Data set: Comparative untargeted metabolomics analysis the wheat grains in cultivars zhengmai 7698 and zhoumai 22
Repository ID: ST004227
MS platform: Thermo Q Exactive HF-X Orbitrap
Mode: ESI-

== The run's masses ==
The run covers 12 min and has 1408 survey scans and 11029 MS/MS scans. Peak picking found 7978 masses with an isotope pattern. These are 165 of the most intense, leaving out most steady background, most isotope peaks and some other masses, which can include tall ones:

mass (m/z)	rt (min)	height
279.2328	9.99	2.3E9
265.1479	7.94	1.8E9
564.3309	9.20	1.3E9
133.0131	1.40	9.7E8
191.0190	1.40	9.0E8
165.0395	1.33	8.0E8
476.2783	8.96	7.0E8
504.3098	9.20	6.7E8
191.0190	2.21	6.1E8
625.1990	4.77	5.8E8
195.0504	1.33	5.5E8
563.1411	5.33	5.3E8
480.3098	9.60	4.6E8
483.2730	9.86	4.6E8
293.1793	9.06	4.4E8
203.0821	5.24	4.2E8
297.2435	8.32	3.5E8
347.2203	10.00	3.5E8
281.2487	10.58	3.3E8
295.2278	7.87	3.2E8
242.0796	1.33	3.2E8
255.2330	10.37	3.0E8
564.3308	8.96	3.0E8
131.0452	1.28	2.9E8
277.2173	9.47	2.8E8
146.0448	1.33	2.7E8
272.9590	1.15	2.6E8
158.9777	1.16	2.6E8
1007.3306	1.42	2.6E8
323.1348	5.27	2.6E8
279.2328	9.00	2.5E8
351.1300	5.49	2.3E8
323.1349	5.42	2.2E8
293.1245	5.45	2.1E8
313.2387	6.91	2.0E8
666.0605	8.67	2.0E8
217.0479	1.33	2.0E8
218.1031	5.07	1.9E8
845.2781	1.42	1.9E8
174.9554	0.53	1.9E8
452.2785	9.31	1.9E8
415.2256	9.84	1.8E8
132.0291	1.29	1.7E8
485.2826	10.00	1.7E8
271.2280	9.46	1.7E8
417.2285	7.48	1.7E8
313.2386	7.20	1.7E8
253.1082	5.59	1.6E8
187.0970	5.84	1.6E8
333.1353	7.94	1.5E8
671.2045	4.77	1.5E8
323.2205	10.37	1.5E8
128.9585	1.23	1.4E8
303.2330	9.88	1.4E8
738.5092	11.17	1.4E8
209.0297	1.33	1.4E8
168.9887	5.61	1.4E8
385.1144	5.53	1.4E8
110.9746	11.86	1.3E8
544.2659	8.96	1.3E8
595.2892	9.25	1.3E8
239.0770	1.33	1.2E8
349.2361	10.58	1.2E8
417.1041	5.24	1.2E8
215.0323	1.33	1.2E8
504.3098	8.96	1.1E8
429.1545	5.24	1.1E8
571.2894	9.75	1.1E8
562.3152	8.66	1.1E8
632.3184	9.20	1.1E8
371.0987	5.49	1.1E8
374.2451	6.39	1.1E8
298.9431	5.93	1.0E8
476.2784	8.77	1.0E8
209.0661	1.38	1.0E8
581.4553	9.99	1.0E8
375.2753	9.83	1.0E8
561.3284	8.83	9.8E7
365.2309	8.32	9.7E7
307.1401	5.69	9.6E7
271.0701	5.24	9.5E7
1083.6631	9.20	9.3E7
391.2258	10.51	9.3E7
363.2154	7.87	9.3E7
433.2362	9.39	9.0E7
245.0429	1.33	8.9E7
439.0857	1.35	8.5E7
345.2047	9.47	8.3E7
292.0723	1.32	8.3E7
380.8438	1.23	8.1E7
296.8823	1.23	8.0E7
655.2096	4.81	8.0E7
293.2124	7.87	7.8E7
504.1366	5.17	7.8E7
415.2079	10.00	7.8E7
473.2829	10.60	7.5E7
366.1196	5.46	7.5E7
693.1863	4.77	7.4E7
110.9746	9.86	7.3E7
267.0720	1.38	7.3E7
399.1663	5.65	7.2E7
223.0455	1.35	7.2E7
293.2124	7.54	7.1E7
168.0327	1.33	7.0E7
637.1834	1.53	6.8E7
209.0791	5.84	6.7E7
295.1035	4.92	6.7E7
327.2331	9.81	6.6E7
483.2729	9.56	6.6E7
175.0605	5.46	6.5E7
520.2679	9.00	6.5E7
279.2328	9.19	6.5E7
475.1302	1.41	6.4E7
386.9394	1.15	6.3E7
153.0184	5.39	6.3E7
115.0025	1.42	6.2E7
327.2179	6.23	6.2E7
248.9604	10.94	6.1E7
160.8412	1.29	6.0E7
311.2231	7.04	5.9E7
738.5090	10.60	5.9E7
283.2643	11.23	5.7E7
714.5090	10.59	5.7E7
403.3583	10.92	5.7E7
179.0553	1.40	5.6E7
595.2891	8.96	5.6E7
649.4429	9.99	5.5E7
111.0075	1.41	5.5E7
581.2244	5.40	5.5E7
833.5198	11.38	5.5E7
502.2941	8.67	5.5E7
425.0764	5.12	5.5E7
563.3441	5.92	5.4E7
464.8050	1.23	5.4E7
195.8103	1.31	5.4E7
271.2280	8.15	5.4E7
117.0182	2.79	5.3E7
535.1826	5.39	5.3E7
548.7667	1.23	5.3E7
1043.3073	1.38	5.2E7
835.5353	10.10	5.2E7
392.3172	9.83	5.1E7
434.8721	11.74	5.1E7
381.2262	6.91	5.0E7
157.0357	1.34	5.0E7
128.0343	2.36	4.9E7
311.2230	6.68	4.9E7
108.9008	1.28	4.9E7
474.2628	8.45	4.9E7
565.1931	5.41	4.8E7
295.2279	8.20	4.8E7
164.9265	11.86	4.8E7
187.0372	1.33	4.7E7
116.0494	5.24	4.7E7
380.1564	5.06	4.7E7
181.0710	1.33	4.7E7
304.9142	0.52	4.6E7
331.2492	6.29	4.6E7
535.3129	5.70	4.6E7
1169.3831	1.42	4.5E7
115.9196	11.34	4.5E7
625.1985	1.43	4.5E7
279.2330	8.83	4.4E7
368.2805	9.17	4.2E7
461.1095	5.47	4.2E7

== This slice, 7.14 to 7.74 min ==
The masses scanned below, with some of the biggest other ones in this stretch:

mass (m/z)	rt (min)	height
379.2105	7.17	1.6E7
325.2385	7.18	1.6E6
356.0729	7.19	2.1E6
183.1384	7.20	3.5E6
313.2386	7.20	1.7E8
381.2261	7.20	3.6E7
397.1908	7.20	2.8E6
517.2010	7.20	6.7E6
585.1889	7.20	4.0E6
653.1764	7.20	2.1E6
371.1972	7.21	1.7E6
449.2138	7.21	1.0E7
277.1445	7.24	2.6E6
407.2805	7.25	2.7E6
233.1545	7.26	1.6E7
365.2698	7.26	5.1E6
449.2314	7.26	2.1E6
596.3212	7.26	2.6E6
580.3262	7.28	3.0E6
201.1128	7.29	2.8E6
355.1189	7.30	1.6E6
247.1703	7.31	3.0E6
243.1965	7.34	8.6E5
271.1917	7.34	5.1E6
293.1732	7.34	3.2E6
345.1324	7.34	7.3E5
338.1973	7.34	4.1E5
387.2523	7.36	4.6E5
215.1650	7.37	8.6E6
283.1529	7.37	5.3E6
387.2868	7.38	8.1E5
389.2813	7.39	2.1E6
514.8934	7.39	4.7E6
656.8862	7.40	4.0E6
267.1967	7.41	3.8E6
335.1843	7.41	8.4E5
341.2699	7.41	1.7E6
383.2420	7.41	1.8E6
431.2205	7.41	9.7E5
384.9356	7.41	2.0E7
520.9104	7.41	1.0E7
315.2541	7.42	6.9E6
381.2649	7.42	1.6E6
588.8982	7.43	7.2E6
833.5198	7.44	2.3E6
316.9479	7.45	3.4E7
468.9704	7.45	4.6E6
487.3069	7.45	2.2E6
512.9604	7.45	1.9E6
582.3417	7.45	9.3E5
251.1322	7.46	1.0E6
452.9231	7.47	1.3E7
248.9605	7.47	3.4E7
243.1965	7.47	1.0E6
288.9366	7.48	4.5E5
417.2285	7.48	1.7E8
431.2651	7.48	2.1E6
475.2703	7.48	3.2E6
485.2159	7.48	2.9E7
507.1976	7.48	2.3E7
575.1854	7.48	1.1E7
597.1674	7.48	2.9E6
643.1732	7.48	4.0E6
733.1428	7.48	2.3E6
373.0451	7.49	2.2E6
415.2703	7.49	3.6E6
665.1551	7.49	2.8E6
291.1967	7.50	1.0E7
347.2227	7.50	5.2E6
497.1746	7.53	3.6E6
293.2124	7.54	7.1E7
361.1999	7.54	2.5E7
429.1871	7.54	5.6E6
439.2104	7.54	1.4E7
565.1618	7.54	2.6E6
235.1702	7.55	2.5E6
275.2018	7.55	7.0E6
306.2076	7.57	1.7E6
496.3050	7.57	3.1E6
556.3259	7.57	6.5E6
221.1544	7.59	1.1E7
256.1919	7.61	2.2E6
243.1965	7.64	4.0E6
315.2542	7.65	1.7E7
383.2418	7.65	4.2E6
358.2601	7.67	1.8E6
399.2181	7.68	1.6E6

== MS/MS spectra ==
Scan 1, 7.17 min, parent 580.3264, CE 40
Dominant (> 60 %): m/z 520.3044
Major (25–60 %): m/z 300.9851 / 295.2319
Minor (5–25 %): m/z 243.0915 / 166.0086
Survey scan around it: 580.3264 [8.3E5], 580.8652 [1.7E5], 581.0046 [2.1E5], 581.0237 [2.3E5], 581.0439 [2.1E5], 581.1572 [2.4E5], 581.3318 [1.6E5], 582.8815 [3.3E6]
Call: Ion formula C27H51NO10P-; adduct and structure open. A better scan would help confirm this.

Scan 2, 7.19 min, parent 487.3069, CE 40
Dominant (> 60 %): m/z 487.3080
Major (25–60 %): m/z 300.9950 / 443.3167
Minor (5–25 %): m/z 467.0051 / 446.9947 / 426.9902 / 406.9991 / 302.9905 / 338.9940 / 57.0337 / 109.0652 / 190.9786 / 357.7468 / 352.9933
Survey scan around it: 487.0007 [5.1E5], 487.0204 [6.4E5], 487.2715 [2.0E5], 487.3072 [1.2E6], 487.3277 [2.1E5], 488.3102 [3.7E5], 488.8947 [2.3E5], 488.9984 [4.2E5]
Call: Unassigned. The spectrum may be mixed.

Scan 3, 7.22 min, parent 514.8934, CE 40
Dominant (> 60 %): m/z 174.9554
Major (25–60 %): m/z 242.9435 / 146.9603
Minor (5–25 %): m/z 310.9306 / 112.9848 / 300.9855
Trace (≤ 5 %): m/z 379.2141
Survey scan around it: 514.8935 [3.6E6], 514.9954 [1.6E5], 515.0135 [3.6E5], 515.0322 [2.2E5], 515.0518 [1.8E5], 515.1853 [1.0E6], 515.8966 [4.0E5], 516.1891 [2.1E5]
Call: Reads as inorganic or metal-containing ion. A better scan would help confirm this. Estimated probability 0.78.

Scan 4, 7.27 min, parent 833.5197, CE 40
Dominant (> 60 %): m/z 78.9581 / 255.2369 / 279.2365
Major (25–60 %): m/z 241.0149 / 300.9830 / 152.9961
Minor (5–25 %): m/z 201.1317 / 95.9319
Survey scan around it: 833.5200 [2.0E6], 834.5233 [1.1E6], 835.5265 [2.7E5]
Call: Likely formula C43H79O13P ([M-H]-, ion C43H78O13P-).

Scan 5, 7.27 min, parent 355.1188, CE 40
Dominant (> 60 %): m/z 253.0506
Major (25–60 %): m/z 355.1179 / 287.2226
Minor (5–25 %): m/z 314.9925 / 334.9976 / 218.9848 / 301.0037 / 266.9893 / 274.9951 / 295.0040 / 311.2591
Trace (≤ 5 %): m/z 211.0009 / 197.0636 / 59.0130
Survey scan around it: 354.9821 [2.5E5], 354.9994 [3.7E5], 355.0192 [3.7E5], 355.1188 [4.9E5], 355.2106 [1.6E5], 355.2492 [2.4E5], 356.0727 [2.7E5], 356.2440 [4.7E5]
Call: Likely formula C20H20O6 ([M-H]-, ion C20H19O6-). The spectrum may be mixed.

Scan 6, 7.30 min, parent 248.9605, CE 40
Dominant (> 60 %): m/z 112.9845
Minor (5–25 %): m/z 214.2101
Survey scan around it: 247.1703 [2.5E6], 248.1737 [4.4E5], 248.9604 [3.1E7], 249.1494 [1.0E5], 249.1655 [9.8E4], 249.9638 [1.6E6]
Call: Likely salt cluster ion: C4O4F6Na-. Estimated probability 0.97.

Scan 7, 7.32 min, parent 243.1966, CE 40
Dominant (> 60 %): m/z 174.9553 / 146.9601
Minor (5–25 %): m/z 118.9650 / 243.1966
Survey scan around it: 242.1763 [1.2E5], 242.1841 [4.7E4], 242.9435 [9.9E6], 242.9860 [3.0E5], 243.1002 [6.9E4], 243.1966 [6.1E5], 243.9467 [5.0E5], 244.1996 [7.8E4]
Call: Reads as inorganic or metal-containing ion. Estimated probability 0.80. The spectrum may be mixed.

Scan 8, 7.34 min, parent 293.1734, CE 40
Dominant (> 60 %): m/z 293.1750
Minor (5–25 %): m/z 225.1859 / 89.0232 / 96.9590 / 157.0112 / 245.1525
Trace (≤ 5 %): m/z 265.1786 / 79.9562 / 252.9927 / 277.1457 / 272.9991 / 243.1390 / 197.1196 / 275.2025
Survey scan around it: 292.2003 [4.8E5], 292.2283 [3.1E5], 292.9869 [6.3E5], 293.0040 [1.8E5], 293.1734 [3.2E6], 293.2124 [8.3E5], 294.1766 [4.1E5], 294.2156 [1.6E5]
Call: Peaks explained: 265.1786 C16H25O3-, 245.1525 C16H21O2-, 89.0232 C3H5O3-. Ion formula probably C17H25O4-.

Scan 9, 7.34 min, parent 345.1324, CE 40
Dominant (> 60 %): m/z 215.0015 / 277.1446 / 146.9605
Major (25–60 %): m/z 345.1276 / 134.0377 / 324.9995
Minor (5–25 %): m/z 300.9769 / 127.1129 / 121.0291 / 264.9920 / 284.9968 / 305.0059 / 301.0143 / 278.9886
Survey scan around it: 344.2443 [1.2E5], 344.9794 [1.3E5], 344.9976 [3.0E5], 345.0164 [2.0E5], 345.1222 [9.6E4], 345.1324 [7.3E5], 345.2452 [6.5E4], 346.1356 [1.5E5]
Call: Ion formula probably C17H22NaO6-. Another ion of the same compound would help confirm this. Some main peaks are unassigned, so the spectrum may be mixed. The spectrum may be mixed.

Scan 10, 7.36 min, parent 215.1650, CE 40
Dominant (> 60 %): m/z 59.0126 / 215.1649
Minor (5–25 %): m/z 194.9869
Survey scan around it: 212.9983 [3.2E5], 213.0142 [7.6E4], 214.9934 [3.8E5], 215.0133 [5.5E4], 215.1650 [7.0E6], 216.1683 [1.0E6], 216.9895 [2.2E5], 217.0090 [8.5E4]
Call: [M-H]- of C12H24O3; probably 3-hydroxylauric acid, CCCCCCCCCC(O)CC(=O)O or a near isomer. Estimated probability 0.73.

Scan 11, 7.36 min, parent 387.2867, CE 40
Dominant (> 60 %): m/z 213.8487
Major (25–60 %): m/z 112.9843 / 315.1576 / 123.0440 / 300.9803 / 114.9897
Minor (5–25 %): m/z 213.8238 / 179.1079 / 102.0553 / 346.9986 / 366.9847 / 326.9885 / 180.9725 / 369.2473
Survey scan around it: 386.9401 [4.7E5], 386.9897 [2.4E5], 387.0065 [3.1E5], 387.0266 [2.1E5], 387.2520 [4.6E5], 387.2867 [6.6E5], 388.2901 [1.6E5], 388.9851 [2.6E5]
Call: Not annotated. The spectrum may be mixed.

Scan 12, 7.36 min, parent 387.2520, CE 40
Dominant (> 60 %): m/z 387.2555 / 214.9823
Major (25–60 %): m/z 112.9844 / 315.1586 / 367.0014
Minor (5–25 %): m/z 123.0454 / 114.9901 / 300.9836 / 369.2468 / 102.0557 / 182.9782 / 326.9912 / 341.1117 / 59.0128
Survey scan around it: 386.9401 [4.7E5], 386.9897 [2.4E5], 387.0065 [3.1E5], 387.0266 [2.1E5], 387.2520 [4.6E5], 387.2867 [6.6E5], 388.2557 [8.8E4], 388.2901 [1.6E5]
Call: No annotation. The spectrum may be mixed.

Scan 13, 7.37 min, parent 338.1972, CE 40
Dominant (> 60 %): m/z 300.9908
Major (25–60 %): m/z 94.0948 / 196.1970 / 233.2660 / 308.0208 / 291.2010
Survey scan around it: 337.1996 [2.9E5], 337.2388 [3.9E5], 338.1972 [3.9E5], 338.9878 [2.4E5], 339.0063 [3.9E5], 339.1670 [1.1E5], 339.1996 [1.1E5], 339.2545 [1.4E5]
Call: Ion formula probably C18H28NO5-. Some main peaks are unassigned, so the spectrum may be mixed.

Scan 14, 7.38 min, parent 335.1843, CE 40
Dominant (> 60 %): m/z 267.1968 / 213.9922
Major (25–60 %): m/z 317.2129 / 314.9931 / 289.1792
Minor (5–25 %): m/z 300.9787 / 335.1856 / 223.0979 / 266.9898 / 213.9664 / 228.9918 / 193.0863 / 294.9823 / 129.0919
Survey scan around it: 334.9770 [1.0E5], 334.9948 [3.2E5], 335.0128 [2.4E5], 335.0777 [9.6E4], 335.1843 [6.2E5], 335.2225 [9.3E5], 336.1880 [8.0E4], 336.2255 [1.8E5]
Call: Ion formula probably C17H28NaO5-. Another ion of the same compound would help confirm this. The spectrum may be mixed.

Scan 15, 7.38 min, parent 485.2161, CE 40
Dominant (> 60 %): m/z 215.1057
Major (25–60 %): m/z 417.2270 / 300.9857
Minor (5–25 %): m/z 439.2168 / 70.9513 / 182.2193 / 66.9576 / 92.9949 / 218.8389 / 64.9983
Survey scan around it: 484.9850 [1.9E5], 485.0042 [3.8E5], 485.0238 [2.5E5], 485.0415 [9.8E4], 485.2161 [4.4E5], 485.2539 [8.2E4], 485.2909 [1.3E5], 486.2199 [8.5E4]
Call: Ion formula probably C25H34NaO8-. Another ion of the same compound would help confirm this. Estimated probability 0.81. The spectrum may be mixed.

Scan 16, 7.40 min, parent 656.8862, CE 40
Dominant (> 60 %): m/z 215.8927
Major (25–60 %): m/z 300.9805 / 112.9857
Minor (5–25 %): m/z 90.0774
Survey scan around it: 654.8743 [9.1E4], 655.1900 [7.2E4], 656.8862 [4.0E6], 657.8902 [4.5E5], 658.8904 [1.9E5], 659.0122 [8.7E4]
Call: Reads as inorganic or metal-containing ion. Estimated probability 0.65.

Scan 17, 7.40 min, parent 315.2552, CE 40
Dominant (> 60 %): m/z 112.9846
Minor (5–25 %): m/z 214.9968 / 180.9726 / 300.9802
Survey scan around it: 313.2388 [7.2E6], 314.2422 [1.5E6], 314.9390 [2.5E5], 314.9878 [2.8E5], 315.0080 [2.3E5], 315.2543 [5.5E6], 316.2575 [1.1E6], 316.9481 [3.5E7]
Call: Ion formula C18H35O4-; adduct and structure open. A better scan would help confirm this. Some main peaks are unassigned, so the spectrum may be mixed.

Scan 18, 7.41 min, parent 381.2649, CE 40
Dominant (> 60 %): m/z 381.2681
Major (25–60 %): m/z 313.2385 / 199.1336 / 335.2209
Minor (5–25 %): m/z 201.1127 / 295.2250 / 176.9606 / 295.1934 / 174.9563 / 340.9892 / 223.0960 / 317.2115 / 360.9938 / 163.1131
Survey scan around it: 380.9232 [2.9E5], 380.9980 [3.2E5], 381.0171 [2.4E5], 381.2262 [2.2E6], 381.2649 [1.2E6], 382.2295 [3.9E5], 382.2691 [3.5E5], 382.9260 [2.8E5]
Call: Losses from the precursor: C2H6O to 335.2209. The spectrum may be mixed.

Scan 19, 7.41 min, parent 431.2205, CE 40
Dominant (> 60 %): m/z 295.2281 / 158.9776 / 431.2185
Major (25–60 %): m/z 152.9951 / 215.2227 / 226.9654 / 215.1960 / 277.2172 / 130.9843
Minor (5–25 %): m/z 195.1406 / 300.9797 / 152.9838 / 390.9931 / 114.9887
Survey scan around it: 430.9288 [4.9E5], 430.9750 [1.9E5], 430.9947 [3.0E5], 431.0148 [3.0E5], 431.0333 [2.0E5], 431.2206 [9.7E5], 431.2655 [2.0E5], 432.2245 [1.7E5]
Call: Ion formula probably C21H36O7P-. Another ion of the same compound would help confirm this. The spectrum may be mixed.

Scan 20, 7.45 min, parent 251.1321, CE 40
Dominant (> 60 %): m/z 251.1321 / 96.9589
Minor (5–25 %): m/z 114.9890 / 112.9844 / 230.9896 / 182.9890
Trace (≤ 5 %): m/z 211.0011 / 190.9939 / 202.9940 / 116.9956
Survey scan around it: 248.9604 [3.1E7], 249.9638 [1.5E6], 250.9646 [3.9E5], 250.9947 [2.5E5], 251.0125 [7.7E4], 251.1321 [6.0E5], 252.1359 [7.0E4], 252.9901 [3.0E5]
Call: Tentative formulas, best first: C11H23O4S-, score 0.09. The spectrum may be mixed.

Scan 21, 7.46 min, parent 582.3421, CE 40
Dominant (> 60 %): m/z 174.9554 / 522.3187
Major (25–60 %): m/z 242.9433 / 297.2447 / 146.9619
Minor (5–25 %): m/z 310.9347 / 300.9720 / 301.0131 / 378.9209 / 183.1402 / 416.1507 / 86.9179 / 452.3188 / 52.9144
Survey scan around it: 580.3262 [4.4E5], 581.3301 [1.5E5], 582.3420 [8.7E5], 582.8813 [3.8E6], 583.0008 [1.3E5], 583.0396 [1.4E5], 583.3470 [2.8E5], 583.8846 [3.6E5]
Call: Ion formula probably C27H53NO10P-. The call may need more than this one scan. Some main peaks are unassigned, so the spectrum may be mixed. The spectrum may be mixed.

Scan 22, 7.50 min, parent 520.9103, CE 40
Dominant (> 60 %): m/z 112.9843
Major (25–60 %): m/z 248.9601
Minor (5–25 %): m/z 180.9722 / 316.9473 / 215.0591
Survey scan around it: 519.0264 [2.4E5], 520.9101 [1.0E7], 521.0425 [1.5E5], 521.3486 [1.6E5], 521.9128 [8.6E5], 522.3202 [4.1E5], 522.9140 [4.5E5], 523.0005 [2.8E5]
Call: Reads as inorganic or metal-containing ion. Estimated probability 0.80.

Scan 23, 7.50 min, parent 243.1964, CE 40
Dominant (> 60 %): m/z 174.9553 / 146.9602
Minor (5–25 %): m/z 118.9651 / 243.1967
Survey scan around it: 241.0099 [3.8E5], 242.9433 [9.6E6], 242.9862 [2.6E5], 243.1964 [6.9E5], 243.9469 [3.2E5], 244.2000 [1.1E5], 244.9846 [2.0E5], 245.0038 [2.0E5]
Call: Reads as inorganic or metal-containing ion. Estimated probability 0.80. The spectrum may be mixed.

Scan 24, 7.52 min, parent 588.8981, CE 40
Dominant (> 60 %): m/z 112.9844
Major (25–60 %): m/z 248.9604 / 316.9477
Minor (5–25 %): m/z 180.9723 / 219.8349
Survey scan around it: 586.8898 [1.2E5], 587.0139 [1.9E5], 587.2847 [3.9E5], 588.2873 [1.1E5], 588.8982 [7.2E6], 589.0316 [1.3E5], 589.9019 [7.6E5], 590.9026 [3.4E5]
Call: Reads as inorganic or metal-containing ion. Estimated probability 0.80.

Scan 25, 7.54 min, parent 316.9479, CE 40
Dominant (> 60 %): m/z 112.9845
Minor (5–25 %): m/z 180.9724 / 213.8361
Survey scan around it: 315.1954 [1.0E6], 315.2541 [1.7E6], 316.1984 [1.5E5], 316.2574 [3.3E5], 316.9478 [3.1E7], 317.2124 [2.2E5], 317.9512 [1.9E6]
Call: Likely salt cluster ion: C5HO6F6Na2-. Estimated probability 0.95.

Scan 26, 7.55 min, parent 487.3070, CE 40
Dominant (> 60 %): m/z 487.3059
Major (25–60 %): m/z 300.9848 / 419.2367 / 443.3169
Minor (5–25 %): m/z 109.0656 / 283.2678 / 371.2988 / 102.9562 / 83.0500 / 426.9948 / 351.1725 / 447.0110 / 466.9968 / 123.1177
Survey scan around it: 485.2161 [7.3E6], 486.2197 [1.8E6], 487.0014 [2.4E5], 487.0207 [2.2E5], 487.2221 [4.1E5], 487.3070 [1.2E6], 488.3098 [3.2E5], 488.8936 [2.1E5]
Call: No confident match or formula. The spectrum may be mixed.

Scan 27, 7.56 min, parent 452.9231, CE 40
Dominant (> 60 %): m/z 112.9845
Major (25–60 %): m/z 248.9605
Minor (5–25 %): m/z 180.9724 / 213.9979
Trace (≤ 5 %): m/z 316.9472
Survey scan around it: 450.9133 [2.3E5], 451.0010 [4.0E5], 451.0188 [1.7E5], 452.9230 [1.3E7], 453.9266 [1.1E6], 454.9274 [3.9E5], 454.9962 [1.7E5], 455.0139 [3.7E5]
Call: Reads as inorganic or metal-containing ion. Estimated probability 0.80.

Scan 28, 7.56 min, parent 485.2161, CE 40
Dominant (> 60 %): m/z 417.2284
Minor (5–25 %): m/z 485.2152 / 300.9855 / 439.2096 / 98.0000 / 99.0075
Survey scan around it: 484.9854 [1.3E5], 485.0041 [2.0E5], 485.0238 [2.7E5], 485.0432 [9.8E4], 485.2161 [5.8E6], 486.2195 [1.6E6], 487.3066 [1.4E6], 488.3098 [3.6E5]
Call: Ion formula probably C25H34NaO8-. Another ion of the same compound would help confirm this.

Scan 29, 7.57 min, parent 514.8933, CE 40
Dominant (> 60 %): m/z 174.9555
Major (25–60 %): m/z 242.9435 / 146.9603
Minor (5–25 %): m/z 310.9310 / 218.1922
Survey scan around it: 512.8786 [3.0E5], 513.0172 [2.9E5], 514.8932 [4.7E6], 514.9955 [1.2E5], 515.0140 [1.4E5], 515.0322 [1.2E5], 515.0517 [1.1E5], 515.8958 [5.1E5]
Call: Reads as inorganic or metal-containing ion. A better scan would help confirm this. Estimated probability 0.78.

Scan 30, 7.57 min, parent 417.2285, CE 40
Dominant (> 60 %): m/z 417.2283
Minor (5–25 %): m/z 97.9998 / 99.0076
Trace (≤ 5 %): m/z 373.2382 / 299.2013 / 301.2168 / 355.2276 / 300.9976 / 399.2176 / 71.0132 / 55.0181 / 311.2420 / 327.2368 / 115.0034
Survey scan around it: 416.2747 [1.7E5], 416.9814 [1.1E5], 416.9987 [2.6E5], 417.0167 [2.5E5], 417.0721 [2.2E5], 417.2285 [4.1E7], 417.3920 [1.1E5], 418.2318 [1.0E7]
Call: No confident match or formula.

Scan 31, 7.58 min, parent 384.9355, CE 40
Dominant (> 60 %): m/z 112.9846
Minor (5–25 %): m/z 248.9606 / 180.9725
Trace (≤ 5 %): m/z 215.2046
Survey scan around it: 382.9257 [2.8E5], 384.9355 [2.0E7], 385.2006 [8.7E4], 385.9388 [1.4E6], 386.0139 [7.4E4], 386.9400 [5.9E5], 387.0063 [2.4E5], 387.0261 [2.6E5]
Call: Likely salt cluster ion: C6O6F9Na2-. Estimated probability 0.96.

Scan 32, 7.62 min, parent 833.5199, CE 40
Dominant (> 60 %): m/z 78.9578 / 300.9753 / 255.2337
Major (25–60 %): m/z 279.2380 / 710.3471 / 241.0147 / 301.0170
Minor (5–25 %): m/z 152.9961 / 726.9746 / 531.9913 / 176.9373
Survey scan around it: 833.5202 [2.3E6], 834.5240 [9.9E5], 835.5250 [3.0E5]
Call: Ion formula C43H78O13P-; adduct and structure open. A better scan would help confirm this.

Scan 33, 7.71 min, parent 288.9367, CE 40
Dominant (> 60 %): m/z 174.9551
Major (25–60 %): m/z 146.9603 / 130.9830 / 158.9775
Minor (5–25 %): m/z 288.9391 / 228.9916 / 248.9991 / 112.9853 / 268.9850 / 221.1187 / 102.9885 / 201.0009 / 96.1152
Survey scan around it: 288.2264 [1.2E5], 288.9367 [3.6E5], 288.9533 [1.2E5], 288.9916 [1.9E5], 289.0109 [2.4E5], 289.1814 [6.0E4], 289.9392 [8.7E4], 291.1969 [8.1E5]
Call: Reads as inorganic or metal-containing ion. Estimated probability 0.80. The spectrum may be mixed.

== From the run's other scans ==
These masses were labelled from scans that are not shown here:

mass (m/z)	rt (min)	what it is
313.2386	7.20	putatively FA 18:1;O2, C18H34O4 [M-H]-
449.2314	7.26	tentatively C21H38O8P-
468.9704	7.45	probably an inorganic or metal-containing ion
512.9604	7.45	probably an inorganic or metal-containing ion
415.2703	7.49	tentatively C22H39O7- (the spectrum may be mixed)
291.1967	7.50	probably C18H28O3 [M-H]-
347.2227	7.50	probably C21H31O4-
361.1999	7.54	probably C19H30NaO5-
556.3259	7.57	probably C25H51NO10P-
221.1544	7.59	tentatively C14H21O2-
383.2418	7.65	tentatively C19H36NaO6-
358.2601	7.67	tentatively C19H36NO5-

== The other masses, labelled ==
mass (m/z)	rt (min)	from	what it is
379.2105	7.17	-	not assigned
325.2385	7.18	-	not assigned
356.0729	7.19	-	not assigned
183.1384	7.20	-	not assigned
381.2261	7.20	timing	probably [M-H+HCOONa]- of the molecule that gives 313.2386 (putatively FA 18:1;O2)
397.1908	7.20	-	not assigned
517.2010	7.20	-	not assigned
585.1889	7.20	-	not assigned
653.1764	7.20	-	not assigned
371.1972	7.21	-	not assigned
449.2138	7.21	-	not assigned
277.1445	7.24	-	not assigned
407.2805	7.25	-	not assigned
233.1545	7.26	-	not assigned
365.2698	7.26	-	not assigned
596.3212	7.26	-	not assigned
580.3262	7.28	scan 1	probably C27H51NO10P-
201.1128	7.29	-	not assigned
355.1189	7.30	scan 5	probably C20H20O6 [M-H]- (the spectrum may be mixed)
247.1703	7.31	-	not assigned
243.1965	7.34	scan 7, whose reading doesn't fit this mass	not assigned
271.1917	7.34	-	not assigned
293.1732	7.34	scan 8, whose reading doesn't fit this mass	not assigned
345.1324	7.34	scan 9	tentatively C17H22NaO6- (the spectrum may be mixed)
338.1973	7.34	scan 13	tentatively C18H28NO5- (the spectrum may be mixed)
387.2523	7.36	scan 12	not assigned
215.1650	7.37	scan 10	likely 3-hydroxylauric acid or an isomer, C12H24O3 [M-H]-
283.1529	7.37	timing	probably [M-H+HCOONa]- of the molecule that gives 215.1650 (likely 3-hydroxylauric acid or an isomer)
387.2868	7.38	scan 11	not assigned
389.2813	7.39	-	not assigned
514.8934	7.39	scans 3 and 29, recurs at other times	probably an inorganic or metal-containing ion (perhaps background, or a peak's tail)
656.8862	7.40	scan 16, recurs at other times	probably an inorganic or metal-containing ion (perhaps background, or a peak's tail)
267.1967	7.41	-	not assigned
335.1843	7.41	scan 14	tentatively C17H28NaO5- (the spectrum may be mixed)
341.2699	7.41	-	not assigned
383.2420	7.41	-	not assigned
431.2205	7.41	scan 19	tentatively C21H36O7P- (the spectrum may be mixed)
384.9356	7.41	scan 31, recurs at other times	probably a salt cluster ion (perhaps background, or a peak's tail)
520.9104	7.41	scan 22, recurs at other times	probably an inorganic or metal-containing ion (perhaps background, or a peak's tail)
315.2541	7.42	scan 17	probably C18H35O4- (the spectrum may be mixed)
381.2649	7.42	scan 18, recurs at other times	not assigned (perhaps background, or a peak's tail)
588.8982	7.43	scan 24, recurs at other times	probably an inorganic or metal-containing ion (perhaps background, or a peak's tail)
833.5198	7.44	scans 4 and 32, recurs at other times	probably C43H79O13P [M-H]- (perhaps background, or a peak's tail)
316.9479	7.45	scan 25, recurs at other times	probably a salt cluster ion (perhaps background, or a peak's tail)
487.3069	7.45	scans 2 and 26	not assigned
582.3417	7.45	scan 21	tentatively C27H53NO10P- (the spectrum may be mixed)
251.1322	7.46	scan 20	not assigned
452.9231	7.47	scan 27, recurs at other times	probably an inorganic or metal-containing ion (perhaps background, or a peak's tail)
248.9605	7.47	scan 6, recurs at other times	probably a salt cluster ion (perhaps background, or a peak's tail)
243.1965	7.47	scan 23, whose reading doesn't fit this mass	not assigned
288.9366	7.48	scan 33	probably an inorganic or metal-containing ion
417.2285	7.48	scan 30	not assigned
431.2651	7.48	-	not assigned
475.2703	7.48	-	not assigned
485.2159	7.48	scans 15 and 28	tentatively C25H34NaO8- (the spectrum may be mixed)
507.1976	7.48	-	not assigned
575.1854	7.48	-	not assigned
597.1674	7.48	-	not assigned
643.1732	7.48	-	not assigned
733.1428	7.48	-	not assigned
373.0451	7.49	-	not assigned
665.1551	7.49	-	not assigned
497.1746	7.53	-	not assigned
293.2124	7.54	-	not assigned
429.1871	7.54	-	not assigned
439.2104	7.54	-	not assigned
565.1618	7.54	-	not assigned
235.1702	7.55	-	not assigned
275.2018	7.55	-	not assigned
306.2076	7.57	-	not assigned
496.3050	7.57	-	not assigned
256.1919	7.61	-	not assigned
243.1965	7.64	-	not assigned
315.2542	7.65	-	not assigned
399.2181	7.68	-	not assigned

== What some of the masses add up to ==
- At 7.20 min, 2 masses probably come from one molecule, putatively FA 18:1;O2 (C18H34O4): 313.2386 [M-H]- and 381.2261 [M-H+HCOONa]-.
- At 7.37 min, 2 masses probably come from one molecule, likely 3-hydroxylauric acid or an isomer (C12H24O3): 215.1650 [M-H]- and 283.1529 [M-H+HCOONa]-.